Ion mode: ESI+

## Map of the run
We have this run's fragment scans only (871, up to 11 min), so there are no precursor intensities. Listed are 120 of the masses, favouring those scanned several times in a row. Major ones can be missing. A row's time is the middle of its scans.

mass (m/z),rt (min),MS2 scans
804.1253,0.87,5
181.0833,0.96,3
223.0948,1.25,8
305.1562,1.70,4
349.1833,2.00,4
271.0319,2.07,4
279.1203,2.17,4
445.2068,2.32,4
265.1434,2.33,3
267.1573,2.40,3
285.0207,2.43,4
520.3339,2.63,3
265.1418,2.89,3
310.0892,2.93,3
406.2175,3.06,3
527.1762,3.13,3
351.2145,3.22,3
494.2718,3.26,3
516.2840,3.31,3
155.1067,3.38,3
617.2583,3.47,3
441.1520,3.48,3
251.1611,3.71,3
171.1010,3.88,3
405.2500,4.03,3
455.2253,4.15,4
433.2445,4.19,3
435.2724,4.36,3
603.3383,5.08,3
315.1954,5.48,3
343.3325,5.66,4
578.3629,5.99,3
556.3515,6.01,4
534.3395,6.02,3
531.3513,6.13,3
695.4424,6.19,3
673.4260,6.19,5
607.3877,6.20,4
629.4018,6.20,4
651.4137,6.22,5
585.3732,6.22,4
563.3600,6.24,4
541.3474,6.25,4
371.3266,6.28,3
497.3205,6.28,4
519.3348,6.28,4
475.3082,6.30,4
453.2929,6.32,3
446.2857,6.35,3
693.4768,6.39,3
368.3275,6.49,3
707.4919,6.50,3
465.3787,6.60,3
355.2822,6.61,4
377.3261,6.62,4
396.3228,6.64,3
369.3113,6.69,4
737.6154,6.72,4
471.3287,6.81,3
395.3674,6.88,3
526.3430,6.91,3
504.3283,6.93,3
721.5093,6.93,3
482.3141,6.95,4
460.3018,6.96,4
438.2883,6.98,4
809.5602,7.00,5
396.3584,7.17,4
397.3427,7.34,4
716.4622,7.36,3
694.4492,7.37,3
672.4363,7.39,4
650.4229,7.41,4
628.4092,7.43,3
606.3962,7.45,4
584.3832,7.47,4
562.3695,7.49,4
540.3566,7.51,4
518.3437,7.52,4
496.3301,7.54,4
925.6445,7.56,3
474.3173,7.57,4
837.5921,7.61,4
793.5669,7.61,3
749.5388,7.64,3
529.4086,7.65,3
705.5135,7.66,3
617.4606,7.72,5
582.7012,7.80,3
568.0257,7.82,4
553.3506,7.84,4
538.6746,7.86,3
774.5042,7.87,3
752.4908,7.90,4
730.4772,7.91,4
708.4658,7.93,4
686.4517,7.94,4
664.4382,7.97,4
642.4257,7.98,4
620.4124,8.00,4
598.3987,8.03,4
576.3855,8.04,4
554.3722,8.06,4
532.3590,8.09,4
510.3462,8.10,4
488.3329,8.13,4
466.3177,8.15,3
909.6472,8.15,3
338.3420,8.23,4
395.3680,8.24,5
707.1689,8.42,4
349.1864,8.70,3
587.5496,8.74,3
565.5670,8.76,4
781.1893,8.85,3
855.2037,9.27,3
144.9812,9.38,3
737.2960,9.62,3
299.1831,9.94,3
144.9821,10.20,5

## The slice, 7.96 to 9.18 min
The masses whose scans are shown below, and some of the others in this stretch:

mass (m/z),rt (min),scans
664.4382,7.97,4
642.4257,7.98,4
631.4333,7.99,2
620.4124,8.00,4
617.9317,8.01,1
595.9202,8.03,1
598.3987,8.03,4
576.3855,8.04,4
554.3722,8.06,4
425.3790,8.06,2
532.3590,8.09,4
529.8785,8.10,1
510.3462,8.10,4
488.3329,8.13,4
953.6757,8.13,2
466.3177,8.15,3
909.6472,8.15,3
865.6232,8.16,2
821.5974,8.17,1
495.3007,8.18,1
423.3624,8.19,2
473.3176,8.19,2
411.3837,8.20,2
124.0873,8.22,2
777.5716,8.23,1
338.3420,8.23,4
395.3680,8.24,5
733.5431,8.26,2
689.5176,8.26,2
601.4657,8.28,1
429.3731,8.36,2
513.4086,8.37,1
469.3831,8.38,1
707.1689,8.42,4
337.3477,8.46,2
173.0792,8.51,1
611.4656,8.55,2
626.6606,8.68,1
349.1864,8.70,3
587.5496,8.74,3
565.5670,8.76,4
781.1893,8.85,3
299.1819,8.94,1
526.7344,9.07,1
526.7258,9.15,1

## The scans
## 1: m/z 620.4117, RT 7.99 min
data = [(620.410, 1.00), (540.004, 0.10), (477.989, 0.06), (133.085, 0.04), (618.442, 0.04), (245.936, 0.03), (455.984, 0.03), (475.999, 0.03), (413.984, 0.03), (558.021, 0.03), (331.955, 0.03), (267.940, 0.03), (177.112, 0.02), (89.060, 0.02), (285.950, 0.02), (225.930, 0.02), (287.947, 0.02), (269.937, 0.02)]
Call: Small ions: 89.060 C4H9O2+.

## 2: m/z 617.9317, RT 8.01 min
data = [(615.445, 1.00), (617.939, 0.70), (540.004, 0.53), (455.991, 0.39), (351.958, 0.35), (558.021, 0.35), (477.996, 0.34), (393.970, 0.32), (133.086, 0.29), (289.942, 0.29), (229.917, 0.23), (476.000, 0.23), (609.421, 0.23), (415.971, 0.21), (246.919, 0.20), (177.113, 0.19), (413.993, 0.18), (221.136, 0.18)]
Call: Reads as inorganic or metal-containing ion.

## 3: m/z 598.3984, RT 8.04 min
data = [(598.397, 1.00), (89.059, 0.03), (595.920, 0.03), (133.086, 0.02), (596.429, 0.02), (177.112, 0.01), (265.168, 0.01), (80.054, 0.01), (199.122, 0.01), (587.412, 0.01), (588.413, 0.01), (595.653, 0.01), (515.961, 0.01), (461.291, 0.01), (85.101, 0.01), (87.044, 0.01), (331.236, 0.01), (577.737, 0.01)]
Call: Small ions: 133.086 C6H13O3+, 87.044 C4H7O2+, 85.101 C6H13+.

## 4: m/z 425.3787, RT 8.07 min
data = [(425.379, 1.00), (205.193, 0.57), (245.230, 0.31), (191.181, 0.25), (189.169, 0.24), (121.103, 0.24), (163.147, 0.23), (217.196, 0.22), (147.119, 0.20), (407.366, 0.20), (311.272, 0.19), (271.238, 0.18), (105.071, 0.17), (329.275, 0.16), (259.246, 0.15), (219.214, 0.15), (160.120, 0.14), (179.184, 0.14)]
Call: Tentative composition C30H49O+.

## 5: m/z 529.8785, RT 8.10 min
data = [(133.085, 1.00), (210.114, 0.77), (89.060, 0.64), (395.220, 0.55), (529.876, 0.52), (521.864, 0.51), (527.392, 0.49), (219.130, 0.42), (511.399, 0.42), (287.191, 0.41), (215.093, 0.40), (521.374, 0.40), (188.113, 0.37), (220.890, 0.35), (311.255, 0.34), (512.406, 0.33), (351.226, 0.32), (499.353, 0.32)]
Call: Small ions: 89.060 C4H9O2+.

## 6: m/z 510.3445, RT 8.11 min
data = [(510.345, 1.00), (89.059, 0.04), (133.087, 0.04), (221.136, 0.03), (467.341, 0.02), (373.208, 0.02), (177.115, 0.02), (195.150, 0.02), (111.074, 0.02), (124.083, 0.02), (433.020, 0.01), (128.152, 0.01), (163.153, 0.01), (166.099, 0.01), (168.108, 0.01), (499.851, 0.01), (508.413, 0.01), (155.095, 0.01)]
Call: Tentative composition C25H54NO5P2+. This scan alone may not settle the call.

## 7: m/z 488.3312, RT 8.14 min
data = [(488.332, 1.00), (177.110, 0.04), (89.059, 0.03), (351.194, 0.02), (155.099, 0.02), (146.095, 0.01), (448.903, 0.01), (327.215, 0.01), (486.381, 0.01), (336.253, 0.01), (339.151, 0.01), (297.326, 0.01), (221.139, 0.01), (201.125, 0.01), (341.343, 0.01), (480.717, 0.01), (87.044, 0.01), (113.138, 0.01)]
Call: Small ions: 89.059 C4H9O2+, 87.044 C4H7O2+.

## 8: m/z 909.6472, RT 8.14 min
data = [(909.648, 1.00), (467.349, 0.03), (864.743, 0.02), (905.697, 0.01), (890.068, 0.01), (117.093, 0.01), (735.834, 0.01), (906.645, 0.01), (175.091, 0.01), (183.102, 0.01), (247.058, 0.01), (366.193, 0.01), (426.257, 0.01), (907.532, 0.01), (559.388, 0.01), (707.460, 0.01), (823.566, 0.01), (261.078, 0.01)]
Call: Tentative composition C46H94NaO15+. This ion alone may not settle the call.

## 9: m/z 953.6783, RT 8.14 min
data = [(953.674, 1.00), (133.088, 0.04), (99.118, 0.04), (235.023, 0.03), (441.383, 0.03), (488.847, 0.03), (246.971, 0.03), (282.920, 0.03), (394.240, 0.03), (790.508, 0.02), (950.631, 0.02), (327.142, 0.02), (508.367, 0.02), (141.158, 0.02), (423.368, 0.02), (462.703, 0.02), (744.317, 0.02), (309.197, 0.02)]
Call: Tentative composition C48H98NaO16+. This ion alone may not settle the call.

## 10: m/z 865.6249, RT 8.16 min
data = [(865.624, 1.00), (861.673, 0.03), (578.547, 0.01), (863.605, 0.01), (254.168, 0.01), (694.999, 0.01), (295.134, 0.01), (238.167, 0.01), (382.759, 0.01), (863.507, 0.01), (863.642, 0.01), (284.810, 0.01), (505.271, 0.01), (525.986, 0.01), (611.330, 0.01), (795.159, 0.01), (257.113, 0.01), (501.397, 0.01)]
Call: Tentative composition C44H90NaO14+. This ion alone may not settle the call.

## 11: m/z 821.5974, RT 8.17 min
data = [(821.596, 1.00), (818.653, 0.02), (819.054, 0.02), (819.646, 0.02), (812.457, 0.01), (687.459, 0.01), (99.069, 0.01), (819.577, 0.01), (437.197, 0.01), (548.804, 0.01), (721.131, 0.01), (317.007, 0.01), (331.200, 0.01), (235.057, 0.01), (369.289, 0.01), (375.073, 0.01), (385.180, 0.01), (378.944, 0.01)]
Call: Tentative composition C42H86NaO13+. This ion alone may not settle the call.

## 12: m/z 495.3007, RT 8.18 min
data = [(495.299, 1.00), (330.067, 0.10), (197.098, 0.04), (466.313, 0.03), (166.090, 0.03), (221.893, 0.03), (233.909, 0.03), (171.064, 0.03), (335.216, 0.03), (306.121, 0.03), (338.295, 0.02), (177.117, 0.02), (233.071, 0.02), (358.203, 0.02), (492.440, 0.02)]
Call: Composition C29H45NaO3P+; not identified further. This ion alone may not settle the call.

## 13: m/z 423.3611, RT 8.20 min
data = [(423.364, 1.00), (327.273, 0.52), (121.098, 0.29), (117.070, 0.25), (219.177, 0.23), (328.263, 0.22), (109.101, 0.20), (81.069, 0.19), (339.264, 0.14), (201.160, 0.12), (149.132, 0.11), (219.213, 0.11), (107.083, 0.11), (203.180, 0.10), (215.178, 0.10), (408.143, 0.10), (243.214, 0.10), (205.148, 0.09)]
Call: Composition C30H47O+; not identified further. This scan alone may not settle the call.

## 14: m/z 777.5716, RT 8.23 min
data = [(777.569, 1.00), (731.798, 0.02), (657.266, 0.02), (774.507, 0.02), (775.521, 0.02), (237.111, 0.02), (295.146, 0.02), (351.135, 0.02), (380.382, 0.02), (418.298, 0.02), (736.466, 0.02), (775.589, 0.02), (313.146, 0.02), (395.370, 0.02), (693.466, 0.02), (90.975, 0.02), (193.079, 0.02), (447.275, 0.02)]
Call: Tentative composition C40H82NaO12+. This ion alone may not settle the call.

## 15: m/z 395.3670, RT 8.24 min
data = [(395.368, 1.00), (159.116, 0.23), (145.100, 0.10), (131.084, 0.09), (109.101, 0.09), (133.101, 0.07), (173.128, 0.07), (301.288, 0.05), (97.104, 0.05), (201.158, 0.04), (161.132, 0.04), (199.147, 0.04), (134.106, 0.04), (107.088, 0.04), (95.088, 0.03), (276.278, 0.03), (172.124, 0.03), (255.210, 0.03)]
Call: Tentative composition C29H47+.
Fragment ions: 395.368 C29H47+ (precursor); 301.288 C22H37+ (C7H10 lost); 255.210 C19H27+ (C10H20 lost); 199.147 C15H19+ (C14H28 lost); 172.124 C13H16+•; 161.132 C12H17+; 159.116 C12H15+; 133.101 C10H13+; 131.084 C10H11+; 109.101 C8H13+

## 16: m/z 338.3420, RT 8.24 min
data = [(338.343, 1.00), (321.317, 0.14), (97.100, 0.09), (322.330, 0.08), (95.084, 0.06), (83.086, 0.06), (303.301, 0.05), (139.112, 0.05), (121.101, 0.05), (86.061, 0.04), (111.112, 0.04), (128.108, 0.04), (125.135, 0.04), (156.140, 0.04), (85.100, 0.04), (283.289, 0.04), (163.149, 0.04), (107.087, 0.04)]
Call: Composition C22H44NO+; not identified further.

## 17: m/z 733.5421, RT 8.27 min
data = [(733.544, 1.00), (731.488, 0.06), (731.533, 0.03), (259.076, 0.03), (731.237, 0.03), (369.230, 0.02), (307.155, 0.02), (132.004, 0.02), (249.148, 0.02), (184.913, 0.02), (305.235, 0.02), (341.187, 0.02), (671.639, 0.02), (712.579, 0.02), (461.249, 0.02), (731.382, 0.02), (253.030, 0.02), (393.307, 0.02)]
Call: Tentative composition C38H78NaO11+. This ion alone may not settle the call.

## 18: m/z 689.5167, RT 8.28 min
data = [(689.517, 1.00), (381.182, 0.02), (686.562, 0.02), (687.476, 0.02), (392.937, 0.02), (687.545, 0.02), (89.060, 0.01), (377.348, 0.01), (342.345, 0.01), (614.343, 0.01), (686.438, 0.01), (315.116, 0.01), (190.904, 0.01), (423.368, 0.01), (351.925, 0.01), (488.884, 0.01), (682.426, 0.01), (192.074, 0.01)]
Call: Tentative composition C36H74NaO10+. This ion alone may not settle the call.

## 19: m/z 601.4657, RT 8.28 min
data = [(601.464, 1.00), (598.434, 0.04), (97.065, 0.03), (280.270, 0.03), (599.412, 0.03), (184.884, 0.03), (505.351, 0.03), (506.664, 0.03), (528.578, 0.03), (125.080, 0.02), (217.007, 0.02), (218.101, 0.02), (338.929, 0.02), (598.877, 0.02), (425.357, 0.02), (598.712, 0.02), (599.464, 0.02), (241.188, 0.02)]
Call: Tentative composition C32H66NaO8+. This ion alone may not settle the call.

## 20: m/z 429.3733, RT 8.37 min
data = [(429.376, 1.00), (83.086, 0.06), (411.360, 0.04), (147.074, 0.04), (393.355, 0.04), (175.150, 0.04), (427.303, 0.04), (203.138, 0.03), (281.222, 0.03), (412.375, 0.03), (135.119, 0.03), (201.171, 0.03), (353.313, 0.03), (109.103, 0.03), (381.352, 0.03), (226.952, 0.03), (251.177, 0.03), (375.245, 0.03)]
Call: Small ions: 83.086 C6H11+.

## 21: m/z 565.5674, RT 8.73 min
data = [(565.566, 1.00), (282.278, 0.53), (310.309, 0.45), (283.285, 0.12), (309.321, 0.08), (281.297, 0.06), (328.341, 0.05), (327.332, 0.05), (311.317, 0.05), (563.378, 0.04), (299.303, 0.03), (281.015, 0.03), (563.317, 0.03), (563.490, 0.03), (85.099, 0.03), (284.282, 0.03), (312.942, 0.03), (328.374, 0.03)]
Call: Tentative composition C36H73N2O2+.
Chance of each structure for C36H72N2O2 [M+H]+: N-[2-(hexadecanoylamino)ethyl]octadecanamide, CCCCCCCCCCCCCCCCCC(=O)NCCNC(=O)CCCCCCCCCCCCCCC, p=19%; N-[4-(hexadecanoylamino)butyl]hexadecanamide, CCCCCCCCCCCCCCCC(=O)NCCCCNC(=O)CCCCCCCCCCCCCCC, p=11%; other, p=70%
Fragment ions: 565.566 C36H73N2O2+ (precursor); 310.309 C20H40NO+; 282.278 C18H36NO+

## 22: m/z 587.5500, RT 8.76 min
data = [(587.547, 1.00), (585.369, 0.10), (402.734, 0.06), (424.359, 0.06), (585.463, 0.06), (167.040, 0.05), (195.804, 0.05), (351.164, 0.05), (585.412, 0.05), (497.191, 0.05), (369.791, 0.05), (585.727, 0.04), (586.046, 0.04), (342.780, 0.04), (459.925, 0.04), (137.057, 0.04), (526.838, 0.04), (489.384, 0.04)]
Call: Tentative composition C36H72N2NaO2+. This ion alone may not settle the call.

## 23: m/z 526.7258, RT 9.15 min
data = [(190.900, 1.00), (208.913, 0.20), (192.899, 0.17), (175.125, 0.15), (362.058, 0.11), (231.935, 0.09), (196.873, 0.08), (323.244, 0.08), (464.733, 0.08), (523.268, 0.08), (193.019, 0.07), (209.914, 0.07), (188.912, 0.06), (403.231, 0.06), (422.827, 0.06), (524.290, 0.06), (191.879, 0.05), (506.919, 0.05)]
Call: Reads as inorganic or metal-containing ion.

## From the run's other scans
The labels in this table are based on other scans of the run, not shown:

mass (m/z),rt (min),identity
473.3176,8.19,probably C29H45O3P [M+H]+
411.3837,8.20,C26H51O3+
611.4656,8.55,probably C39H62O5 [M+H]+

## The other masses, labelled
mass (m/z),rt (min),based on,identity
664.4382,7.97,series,"probably an ethoxylated polymer, in a series with steps of C2H4O"
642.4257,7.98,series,"probably an ethoxylated polymer, in a series with steps of C2H4O"
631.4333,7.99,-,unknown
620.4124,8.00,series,"probably an ethoxylated polymer, in a series with steps of C2H4O"
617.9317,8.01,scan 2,probably an inorganic or metal-containing ion
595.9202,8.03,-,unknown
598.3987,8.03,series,"probably an ethoxylated polymer, in a series with steps of C2H4O"
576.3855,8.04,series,"probably an ethoxylated polymer, in a series with steps of C2H4O"
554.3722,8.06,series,"probably an ethoxylated polymer, in a series with steps of C2H4O"
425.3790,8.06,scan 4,tentatively C30H49O+
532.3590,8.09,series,"probably an ethoxylated polymer, in a series with steps of C2H4O"
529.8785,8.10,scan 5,unknown
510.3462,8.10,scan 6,"tentatively C25H54NO5P2+, in a PEG-type series, so probably a contaminant"
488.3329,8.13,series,"probably an ethoxylated polymer, in a series with steps of C2H4O"
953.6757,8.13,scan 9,tentatively C48H98NaO16+
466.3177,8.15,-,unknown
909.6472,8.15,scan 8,tentatively C46H94NaO15+
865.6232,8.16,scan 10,tentatively C44H90NaO14+
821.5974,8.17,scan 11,tentatively C42H86NaO13+
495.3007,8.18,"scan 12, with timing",probably [M+Na]+ of the molecule that gives 473.3176 (C29H45O3P)
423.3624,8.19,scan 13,probably C30H47O+
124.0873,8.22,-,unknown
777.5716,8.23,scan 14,tentatively C40H82NaO12+
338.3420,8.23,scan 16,probably C22H44NO+
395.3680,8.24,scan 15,tentatively C29H47+
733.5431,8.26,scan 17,tentatively C38H78NaO11+
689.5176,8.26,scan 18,tentatively C36H74NaO10+
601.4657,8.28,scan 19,tentatively C32H66NaO8+
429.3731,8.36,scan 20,unknown
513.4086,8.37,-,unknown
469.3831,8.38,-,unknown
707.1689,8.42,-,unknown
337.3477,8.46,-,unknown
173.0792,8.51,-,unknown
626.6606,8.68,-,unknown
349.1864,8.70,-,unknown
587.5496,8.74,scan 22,tentatively C36H72N2NaO2+
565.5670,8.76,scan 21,tentatively C36H73N2O2+
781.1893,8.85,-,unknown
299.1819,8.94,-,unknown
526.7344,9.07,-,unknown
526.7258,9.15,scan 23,probably an inorganic or metal-containing ion

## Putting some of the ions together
- At 8.19 min, 2 masses probably come from one molecule, C29H45O3P: 473.3176 [M+H]+ and 495.3007 [M+Na]+.